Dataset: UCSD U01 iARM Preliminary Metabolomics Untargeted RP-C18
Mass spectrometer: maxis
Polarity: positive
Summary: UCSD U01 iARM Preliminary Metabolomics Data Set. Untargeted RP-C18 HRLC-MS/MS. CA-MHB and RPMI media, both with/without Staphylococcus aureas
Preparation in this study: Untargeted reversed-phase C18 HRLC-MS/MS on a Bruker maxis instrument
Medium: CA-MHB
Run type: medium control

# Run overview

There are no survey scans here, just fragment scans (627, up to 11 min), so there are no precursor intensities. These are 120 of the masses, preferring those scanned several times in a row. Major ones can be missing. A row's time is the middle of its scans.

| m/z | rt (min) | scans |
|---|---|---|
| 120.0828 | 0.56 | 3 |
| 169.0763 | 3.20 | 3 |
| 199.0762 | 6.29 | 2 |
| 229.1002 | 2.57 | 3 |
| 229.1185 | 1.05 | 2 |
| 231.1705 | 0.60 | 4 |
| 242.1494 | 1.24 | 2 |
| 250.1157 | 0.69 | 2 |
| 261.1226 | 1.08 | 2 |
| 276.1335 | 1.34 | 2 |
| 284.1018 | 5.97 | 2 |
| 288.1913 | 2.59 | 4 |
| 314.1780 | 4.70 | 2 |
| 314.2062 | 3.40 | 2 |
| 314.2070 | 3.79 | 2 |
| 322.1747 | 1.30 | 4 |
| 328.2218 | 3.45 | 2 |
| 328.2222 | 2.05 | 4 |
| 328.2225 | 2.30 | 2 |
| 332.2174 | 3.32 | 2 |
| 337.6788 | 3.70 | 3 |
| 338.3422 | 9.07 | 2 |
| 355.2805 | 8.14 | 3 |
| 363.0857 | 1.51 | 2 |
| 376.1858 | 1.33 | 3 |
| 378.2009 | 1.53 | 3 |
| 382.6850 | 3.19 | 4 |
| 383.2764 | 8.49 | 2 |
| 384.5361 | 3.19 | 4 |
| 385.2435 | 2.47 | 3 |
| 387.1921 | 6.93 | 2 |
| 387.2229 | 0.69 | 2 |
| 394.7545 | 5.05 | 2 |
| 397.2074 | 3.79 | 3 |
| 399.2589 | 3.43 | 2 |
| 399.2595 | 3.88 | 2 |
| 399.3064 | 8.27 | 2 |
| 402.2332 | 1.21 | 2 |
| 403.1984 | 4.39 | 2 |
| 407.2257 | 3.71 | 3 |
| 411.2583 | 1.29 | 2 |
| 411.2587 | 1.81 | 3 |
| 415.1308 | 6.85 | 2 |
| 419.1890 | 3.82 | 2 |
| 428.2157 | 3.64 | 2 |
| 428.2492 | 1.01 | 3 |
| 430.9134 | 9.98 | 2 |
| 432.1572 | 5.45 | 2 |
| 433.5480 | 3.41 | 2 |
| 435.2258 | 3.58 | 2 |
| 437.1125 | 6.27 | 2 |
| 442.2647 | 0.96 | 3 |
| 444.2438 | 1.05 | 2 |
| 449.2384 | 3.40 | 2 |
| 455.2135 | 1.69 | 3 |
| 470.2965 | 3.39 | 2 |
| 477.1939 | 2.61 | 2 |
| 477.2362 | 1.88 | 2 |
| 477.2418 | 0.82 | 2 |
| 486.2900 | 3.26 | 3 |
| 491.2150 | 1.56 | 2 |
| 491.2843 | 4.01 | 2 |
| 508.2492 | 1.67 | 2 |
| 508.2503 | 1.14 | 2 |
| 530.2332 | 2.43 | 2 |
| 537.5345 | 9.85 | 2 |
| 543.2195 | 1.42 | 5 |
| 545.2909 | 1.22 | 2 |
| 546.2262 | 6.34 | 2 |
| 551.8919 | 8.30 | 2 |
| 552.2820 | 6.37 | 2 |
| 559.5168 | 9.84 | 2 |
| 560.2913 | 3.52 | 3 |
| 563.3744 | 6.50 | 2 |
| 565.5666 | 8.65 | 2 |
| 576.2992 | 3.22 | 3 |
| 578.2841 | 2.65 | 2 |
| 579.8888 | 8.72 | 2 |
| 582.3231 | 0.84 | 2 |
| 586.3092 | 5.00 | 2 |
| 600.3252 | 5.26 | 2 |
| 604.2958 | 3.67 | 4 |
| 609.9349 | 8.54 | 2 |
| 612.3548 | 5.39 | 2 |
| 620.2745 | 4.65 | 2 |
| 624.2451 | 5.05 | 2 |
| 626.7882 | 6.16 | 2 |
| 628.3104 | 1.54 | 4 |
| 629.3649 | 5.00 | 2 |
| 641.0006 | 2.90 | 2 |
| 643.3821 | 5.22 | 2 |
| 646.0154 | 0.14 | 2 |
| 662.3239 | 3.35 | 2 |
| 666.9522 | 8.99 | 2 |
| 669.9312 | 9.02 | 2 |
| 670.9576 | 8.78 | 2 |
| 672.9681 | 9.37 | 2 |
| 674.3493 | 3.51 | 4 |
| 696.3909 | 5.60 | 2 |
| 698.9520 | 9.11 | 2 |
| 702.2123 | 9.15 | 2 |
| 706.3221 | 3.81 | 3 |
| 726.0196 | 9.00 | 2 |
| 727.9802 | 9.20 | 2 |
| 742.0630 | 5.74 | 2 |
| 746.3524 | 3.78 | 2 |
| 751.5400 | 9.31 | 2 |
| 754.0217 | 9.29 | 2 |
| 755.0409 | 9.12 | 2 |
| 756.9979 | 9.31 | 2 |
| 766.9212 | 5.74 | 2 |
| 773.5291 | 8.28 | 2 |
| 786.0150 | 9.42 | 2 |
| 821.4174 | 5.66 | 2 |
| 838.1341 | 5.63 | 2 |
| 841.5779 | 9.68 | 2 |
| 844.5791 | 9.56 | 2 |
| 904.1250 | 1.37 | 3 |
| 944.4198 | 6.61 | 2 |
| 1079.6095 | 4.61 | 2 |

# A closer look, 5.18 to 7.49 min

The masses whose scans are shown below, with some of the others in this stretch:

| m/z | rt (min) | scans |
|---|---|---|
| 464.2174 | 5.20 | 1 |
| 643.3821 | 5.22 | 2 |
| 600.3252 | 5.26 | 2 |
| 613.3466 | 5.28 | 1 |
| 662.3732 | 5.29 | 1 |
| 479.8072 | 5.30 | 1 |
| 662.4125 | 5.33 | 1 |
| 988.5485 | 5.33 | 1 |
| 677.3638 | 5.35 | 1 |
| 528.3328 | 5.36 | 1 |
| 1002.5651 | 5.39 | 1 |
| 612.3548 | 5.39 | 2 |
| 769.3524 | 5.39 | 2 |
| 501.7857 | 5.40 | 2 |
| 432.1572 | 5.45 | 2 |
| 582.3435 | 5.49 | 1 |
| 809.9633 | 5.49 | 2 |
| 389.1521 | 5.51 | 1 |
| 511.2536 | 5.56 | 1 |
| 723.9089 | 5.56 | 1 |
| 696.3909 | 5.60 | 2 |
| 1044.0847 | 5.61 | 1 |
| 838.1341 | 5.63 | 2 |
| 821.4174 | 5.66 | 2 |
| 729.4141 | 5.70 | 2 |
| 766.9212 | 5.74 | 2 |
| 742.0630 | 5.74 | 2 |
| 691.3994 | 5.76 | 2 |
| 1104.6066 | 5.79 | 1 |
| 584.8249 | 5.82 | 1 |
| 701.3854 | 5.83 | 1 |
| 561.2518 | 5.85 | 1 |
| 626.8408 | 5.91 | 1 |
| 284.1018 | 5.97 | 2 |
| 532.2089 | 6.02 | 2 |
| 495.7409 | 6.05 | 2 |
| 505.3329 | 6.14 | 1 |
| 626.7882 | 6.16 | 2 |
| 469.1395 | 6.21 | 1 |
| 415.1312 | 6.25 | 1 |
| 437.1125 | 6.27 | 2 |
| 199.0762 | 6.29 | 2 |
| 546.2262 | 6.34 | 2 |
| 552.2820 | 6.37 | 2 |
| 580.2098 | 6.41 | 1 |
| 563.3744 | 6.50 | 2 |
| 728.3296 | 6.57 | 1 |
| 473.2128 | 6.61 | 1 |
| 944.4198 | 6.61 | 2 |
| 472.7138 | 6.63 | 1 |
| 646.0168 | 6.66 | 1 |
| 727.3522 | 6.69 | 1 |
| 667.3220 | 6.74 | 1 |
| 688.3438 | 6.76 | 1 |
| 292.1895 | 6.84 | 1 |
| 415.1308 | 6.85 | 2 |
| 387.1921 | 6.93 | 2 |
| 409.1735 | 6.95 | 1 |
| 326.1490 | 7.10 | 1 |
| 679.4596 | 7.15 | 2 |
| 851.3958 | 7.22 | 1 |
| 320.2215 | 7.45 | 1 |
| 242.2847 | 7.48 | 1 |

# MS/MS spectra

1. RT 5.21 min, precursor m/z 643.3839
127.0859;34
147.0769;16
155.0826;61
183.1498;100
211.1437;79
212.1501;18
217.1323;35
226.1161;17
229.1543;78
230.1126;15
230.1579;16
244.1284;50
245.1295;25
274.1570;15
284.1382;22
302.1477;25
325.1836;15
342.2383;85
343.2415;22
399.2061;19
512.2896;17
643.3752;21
Ion C33H51N6O7+, likely [M+H]+ of C33H50N6O7; structure open.
Fragment ions:
  m/z 127.0859 C6H11N2O+
  m/z 147.0769 C5H11N2O3+
  m/z 155.0826 C7H11N2O2+
  m/z 183.1498 C10H19N2O+
  m/z 211.1437 C11H19N2O2+
  m/z 212.1501 C9H18N5O+
  m/z 226.1161 C5H16N5O5+
  m/z 229.1543 C11H21N2O3+
  m/z 399.2061 C21H27N4O4+
Ranked candidates for C33H50N6O7 [M+H]+:
  CCC(C)C(NC(=O)C1CCCN1C(=O)C(Cc1ccccc1)NC(=O)C1CCCN1C(=O)CN)C(=O)NC(CC(C)C)C(=O)O: 0.14
  CCC(C)C(NC(=O)C(NC(=O)C1CCCN1C(=O)C(Cc1ccccc1)NC(=O)C1CCCN1C(=O)CN)C(C)CC)C(=O)O: 0.09
  CC(C)CC(NC(=O)C(CC(C)C)NC(=O)C1CCCN1C(=O)C(Cc1ccccc1)NC(=O)C1CCCN1C(=O)CN)C(=O)O (in silico): 0.04
  something else: 0.73

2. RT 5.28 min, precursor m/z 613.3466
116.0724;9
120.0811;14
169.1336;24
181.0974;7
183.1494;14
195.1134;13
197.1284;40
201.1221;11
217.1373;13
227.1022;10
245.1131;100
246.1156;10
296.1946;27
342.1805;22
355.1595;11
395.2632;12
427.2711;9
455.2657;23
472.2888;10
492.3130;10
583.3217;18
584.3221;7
Best ion formula, uncertain: C29H49N4O10+.
Fragment ions:
  m/z 116.0724 C5H10NO2+
  m/z 120.0811 C8H10N+
  m/z 169.1336 C9H17N2O+
  m/z 181.0974 C9H13N2O2+
  m/z 183.1494 C10H19N2O+
  m/z 195.1134 C10H15N2O2+
  m/z 197.1284 C10H17N2O2+
  m/z 201.1221 C9H17N2O3+
  m/z 227.1022 C10H15N2O4+
  m/z 245.1131 C10H17N2O5+

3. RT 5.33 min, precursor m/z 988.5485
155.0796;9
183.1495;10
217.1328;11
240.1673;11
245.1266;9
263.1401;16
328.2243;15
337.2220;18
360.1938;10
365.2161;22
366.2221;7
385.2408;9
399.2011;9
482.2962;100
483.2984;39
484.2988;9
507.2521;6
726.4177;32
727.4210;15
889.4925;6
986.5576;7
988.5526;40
Best ion formula, uncertain: C51H72N9O11+. The selected precursor is its M+2 isotope peak.

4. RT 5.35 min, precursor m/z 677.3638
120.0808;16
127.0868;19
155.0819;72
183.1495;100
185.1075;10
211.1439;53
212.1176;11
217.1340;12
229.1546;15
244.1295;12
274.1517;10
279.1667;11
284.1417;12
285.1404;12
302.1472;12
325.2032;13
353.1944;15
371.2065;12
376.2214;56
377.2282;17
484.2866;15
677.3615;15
Ion C36H49N6O7+, likely [M+H]+ of C36H48N6O7; structure open. Class: Polypeptides.
Fragment ions:
  m/z 120.0808 C8H10N+
  m/z 127.0868 C6H11N2O+
  m/z 155.0819 C7H11N2O2+
  m/z 183.1495 C10H19N2O+
  m/z 185.1075 C12H13N2+
  m/z 211.1439 C11H19N2O2+
  m/z 212.1176 C13H14N3+
  m/z 217.1340 C13H17N2O+
  m/z 229.1546 C11H21N2O3+
  m/z 244.1295 C10H18N3O4+
  m/z 274.1517 C10H20N5O4+
  m/z 279.1667 C10H23N4O5+
  m/z 302.1472 C11H20N5O5+
  m/z 677.3615 C36H49N6O7+ precursor

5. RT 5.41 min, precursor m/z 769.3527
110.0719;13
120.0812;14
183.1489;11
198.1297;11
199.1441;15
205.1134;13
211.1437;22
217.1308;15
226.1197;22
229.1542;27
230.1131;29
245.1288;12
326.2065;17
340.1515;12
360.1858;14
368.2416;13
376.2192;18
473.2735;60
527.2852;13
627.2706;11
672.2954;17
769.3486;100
Ion C39H50N6NaO9+, likely [M+Na]+ of C39H50N6O9; structure open. This ion alone may not settle the call.
Fragment ions:
  m/z 110.0719 C5H8N3+
  m/z 120.0812 C8H10N+
  m/z 198.1297 C14H16N+
  m/z 769.3486 C39H50N6NaO9+ precursor

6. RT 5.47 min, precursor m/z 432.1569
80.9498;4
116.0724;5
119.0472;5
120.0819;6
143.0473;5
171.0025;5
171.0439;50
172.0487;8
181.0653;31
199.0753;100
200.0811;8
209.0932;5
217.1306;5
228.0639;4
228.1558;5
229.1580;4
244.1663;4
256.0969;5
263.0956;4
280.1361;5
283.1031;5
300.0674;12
Ion formula C21H26N3O5S+; adduct and structure open.
Fragment ions:
  m/z 116.0724 C5H10NO2+
  m/z 119.0472 C3H7N2O3+
  m/z 120.0819 C8H10N+
  m/z 143.0473 C5H7N2O3+
  m/z 209.0932 C10H13N2O3+
  m/z 283.1031 C14H19O4S+ (loss of C7H7N3O)

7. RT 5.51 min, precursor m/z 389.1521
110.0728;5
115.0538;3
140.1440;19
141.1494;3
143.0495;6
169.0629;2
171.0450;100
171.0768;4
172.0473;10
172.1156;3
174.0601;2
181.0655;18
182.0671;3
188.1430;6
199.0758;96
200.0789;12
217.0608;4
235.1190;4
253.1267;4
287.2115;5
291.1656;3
Ion C20H25N2O4S+, likely [M+H]+ of C20H24N2O4S; structure open. Class: Naphthalenes.
Fragment ions:
  m/z 140.1440 C9H18N+
  m/z 143.0495 C10H7O+
  m/z 188.1430 C13H18N+
  m/z 217.0608 C11H9N2O3+ (loss of C9H16OS)
Ranked candidates for C20H24N2O4S [M+H]+:
  CCOc1ccc2ccccc2c1C(=O)N1CCN(S(=O)(=O)C2CC2)CC1: 0.48
  CCOc1ccc2ccccc2c1C(=O)NCC1NC(C(=O)O)C(C)(C)S1: 0.18
  C=CS(=O)(=O)NCC1CCN(C(=O)c2c(OCC)ccc3ccccc23)C1: 0.07
  something else: 0.27

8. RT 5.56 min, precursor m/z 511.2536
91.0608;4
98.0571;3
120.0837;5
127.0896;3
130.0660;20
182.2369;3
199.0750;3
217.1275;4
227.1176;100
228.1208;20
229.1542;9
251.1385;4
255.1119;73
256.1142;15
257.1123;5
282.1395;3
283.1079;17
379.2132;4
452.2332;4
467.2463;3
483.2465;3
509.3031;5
Ion C27H35N4O6+, likely [M+H]+ of C27H34N4O6; structure open.
Fragment ions:
  m/z 130.0660 C9H8N+
  m/z 227.1176 C14H15N2O+
  m/z 229.1542 C11H21N2O3+
  m/z 257.1123 C11H17N2O5+

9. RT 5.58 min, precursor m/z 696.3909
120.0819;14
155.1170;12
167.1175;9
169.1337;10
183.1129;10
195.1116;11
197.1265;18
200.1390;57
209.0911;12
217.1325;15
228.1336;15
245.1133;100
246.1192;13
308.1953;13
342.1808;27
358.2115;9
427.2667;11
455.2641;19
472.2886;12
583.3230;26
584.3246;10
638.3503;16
No confident match or formula.

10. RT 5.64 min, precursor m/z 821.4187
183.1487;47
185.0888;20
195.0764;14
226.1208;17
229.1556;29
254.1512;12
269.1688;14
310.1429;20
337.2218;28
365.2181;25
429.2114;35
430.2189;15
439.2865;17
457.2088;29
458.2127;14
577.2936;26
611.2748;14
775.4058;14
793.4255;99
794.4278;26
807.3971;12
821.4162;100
Ion C41H57N8O10+, likely [M+H]+ of C41H56N8O10; structure open. This scan alone may not settle the call.
Fragment ions:
  m/z 183.1487 C10H19N2O+
  m/z 229.1556 C11H21N2O3+
  m/z 254.1512 C12H20N3O3+
  m/z 793.4255 C40H57N8O9+ (loss of CO)
  m/z 807.3971 C40H55N8O10+ (loss of CH2)
  m/z 821.4162 C41H57N8O10+ precursor

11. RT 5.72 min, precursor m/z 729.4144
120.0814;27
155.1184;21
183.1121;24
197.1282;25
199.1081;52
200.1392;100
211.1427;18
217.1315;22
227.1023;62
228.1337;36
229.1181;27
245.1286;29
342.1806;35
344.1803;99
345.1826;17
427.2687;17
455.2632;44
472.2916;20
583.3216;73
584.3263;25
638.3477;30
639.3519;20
Mass differences fit C3H9NO2 to 638.3477.

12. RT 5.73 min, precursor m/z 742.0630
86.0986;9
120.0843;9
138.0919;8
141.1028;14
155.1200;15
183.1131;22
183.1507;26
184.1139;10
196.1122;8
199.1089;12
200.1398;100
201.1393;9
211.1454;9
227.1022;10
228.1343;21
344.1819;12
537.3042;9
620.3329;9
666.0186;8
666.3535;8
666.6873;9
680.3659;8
By mass alone: 155.1200 C8H15N2O+, 86.0986 C5H12N+.

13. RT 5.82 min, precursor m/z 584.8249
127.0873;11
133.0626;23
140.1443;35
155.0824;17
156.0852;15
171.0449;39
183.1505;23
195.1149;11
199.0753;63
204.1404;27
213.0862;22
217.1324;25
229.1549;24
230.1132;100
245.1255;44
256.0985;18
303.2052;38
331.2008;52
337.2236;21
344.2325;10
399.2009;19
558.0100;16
By mass alone: 140.1443 C9H18N+.

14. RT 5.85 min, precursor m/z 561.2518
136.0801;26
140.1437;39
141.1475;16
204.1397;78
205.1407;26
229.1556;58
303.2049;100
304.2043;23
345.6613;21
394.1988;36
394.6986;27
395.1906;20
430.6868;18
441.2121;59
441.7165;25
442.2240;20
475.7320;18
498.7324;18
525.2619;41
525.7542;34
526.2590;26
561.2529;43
C33H35F2N2O4+ fits the precursor's mass; [M+H]+ of C33H34F2N2O4. Structure not assigned.
Fragment ions:
  m/z 140.1437 C9H18N+
  m/z 229.1556 C11H21N2O3+
  m/z 303.2049 C18H27N2O2+
  m/z 561.2529 C33H35F2N2O4+ precursor

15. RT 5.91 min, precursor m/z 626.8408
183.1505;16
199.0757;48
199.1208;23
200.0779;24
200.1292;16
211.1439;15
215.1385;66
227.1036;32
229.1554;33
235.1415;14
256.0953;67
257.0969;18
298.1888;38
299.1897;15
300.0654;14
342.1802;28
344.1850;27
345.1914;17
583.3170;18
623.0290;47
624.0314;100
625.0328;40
No confident match or formula.

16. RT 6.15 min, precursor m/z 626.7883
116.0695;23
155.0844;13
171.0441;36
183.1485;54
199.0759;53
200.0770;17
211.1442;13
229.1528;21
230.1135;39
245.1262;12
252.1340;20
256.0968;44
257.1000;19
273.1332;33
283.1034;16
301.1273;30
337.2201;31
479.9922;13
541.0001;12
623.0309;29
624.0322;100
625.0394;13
By mass alone: 116.0695 C5H10NO2+.

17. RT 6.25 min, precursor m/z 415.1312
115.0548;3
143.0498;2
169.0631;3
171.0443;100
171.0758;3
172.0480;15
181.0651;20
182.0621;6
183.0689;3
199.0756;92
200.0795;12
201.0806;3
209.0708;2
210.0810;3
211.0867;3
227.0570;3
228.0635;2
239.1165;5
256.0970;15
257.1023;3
nafcillin, C21H22N2O5S, [M+H]+, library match (level 2). SMILES CCOc1ccc2ccccc2c1C(=O)NC1C(=O)N2C1SC(C)(C)C2C(=O)O.
Fragment ions:
  m/z 115.0548 C9H7+
  m/z 143.0498 C10H7O+
  m/z 210.0810 C7H16NO4S+
  m/z 211.0867 C13H11N2O+
  m/z 256.0970 C15H14NO3+ (loss of C6H9NO2S)

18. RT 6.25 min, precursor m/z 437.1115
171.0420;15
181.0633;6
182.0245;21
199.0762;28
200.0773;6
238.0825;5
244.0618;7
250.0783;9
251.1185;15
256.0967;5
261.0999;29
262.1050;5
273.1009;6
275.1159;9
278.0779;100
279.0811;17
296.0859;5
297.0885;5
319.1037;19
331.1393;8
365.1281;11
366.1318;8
Comes out with scan 17, and the two masses fit one molecule, C21H22N2O5S, as [M+H]+ there and [M+Na]+ here. So this ion is probably C21H22N2NaO5S+.
Fragment ions:
  m/z 261.0999 C15H14N2NaO+ (loss of C6H8O4S)
  m/z 278.0779 C15H13NNaO3+ (loss of C6H9NO2S)
  m/z 365.1281 C19H22N2NaO2S+ (loss of C2O3)

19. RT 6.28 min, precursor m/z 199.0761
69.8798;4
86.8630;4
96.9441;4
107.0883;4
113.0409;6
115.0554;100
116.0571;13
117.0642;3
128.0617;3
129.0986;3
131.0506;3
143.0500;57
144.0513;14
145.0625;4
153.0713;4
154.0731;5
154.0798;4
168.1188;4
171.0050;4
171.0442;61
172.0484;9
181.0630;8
Ion formula C13H11O2+; adduct and structure open.
Fragment ions:
  m/z 113.0409 C9H5+ (loss of C4H6O2)
  m/z 115.0554 C9H7+ (loss of C4H4O2)
  m/z 143.0500 C10H7O+ (loss of C3H4O)
  m/z 171.0442 C11H7O2+ (loss of C2H4)
Ranked candidates for C13H12O3 [M+H-H2O]+:
  2-ethoxynaphthalene-1-carboxylic acid, CCOc1ccc2ccccc2c1C(=O)O: 0.43
  1-ethoxynaphthalene-2-carboxylic acid, CCOc1c(C(=O)O)ccc2ccccc12: 0.05
  something else: 0.52

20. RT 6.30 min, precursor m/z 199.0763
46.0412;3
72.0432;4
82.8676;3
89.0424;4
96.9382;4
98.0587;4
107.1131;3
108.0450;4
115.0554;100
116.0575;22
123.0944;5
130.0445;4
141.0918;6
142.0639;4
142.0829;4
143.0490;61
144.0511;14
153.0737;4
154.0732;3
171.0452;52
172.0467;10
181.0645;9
Ion C13H11O2+, likely [M+H]+ of C13H10O2; structure open. This scan alone may not settle the call.
Fragment ions:
  m/z 115.0554 C9H7+ (loss of C4H4O2)
  m/z 143.0490 C10H7O+ (loss of C3H4O)
  m/z 171.0452 C11H7O2+ (loss of C2H4)
  m/z 181.0645 C13H9O+ (loss of H2O)

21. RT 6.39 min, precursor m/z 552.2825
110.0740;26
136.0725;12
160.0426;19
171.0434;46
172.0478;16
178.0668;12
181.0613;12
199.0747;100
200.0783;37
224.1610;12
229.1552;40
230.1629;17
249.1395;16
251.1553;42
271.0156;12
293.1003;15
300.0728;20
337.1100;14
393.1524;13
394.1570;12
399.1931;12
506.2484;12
Unassigned.

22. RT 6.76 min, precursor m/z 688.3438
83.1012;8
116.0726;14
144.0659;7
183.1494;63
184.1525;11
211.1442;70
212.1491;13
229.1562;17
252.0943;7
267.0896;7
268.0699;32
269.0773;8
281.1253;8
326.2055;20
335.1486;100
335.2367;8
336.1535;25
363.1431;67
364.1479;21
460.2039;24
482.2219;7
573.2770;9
By mass alone: 116.0726 C5H10NO2+.

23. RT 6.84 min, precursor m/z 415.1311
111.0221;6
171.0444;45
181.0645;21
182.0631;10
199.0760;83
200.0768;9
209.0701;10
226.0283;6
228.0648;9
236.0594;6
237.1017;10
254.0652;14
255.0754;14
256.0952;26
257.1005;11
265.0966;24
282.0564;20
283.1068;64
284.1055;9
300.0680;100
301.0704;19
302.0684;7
Likely nafcillin, CCOc1ccc2ccccc2c1C(O)=NC1C(=O)N2C1SC(C)(C)C2C(=O)O or a close isomer (C21H22N2O5S, [M+H]+).
Fragment ions:
  m/z 182.0631 C9H12NOS+
  m/z 209.0701 C13H9N2O+
  m/z 228.0648 C13H10NO3+ (loss of C8H13NO2S)
  m/z 236.0594 C8H14NO5S+ (loss of C13H9N)
  m/z 237.1017 C15H13N2O+ (loss of C6H10O4S)
  m/z 254.0652 C15H12NOS+ (loss of C6H11NO4)
  m/z 255.0754 C14H11N2O3+ (loss of C7H12O2S)
  m/z 256.0952 C15H14NO3+ (loss of C6H9NO2S)
  m/z 265.0966 C16H13N2O2+ (loss of C5H10O3S)
  m/z 283.1068 C16H15N2O3+ (loss of C5H8O2S)
Ranked candidates for C21H22N2O5S [M+H]+:
  nafcillin, CCOc1ccc2ccccc2c1C(O)=NC1C(=O)N2C1SC(C)(C)C2C(=O)O: 0.24
  CCOc1ccc2ccccc2c1NC(=O)C1C(=O)N2C1SC(C)(C)C2C(=O)O: 0.11
  something else: 0.65

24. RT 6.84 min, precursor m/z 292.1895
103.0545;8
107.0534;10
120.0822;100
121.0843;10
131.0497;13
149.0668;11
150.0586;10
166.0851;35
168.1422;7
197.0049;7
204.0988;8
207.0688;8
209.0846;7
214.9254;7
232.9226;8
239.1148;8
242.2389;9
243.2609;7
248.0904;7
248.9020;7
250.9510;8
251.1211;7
Ion C17H26NO3+, likely [M+H]+ of C17H25NO3; structure open.
Fragment ions:
  m/z 103.0545 C8H7+ (loss of C9H19NO3)
  m/z 120.0822 C8H10N+ (loss of C9H16O3)
  m/z 131.0497 C9H7O+ (loss of C8H19NO2)
  m/z 166.0851 C9H12NO2+ (loss of C8H14O)

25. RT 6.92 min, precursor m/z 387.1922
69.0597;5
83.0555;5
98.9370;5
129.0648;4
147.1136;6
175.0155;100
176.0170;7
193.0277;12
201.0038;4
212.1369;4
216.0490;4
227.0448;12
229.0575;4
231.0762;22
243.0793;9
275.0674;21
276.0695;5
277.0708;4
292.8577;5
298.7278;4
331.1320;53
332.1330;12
Best ion formula, uncertain: C21H27N2O5+. This ion alone may not settle the call.
Fragment ions:
  m/z 129.0648 C5H9N2O2+
  m/z 147.1136 C6H15N2O2+
  m/z 227.0448 C12H7N2O3+ (loss of C9H20O2)
  m/z 231.0762 C12H11N2O3+ (loss of C9H16O2)
  m/z 275.0674 C13H11N2O5+ (loss of C8H16)
  m/z 331.1320 C17H19N2O5+ (loss of C4H8)

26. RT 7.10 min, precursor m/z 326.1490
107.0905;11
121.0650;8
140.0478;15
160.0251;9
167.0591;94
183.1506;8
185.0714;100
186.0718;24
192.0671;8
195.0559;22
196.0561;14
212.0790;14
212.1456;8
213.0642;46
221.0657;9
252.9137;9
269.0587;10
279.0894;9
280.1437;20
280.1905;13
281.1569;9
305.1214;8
Ion C18H20N3O3+, likely [M+H]+ of C18H19N3O3; structure open.
Fragment ions:
  m/z 121.0650 C8H9O+
  m/z 185.0714 C11H9N2O+ (loss of C7H11NO2)
  m/z 192.0671 C10H10NO3+ (loss of C8H10N2)
  m/z 195.0559 C12H7N2O+ (loss of C6H13NO2)
  m/z 212.1456 C15H18N+ (loss of C3H2N2O3)
  m/z 213.0642 C12H9N2O2+ (loss of C6H11NO)
  m/z 280.1437 C17H18N3O+ (loss of CH2O2)

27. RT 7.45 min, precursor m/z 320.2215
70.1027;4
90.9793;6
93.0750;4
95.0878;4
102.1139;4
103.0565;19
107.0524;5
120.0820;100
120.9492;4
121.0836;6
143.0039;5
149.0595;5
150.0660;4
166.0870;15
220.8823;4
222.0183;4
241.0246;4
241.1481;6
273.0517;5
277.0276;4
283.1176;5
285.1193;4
Ion C19H30NO3+, likely [M+H]+ of C19H29NO3; structure open.
Fragment ions:
  m/z 120.0820 C8H10N+
  m/z 149.0595 C9H9O2+ (loss of C10H21NO)
  m/z 166.0870 C9H12NO2+ (loss of C10H18O)

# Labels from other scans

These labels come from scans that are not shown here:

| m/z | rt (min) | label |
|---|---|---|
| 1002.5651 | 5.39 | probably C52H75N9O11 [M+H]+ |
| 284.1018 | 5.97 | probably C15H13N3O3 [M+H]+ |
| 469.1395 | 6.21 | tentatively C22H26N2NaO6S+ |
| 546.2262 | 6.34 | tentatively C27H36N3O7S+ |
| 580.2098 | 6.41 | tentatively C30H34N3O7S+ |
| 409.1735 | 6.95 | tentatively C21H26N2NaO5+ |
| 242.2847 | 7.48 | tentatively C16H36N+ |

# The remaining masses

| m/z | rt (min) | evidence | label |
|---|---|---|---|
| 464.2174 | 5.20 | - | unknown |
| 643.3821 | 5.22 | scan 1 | probably C33H50N6O7 [M+H]+ |
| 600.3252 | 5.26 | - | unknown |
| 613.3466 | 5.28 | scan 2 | tentatively C29H49N4O10+ |
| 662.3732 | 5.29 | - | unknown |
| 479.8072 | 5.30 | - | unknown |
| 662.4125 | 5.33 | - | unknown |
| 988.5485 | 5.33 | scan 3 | perhaps an isotope peak of C51H72N9O11+ |
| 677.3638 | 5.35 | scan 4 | probably C36H48N6O7 [M+H]+ |
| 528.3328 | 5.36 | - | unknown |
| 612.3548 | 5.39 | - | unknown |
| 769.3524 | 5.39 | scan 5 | probably C39H50N6O9 [M+Na]+ |
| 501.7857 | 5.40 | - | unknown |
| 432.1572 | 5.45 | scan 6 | C21H26N3O5S+ |
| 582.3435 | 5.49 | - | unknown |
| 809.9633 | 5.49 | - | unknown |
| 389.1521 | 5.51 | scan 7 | probably C20H24N2O4S [M+H]+ |
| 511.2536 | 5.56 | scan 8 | probably C27H34N4O6 [M+H]+ |
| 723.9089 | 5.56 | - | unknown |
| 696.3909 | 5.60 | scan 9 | unknown |
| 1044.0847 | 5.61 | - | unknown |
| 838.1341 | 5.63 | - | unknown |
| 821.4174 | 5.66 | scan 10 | probably C41H56N8O10 [M+H]+ |
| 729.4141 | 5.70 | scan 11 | unknown |
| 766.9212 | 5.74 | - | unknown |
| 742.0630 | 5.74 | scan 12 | unknown |
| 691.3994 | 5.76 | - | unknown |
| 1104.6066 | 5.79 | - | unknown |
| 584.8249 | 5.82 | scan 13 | unknown |
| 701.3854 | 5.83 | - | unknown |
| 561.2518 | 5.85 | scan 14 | probably C33H34F2N2O4 [M+H]+ |
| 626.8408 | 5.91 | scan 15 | unknown |
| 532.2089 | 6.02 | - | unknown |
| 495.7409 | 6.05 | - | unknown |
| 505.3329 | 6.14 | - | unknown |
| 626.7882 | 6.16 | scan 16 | unknown |
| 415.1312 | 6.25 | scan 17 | putatively nafcillin, C21H22N2O5S [M+H]+ |
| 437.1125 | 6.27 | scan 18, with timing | probably [M+Na]+ of the molecule that gives 415.1312 (putatively nafcillin) |
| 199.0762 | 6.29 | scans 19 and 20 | probably C13H10O2 [M+H]+ |
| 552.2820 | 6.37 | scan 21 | unknown |
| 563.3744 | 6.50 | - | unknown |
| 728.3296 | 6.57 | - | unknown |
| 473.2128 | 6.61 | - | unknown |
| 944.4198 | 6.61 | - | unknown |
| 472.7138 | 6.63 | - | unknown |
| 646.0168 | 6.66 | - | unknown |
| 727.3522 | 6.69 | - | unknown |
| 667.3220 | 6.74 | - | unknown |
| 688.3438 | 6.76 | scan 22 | unknown |
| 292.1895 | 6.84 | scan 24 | probably C17H25NO3 [M+H]+ |
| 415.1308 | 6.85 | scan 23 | likely nafcillin or an isomer, C21H22N2O5S [M+H]+ |
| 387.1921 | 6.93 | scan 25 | tentatively C21H27N2O5+ |
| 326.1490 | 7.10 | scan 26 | probably C18H19N3O3 [M+H]+ |
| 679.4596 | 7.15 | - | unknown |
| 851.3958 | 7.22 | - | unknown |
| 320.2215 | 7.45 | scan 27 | probably C19H29NO3 [M+H]+ |

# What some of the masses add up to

- At 6.25 min, 2 masses probably come from one molecule, putatively nafcillin (C21H22N2O5S): 415.1312 [M+H]+ and 437.1125 [M+Na]+.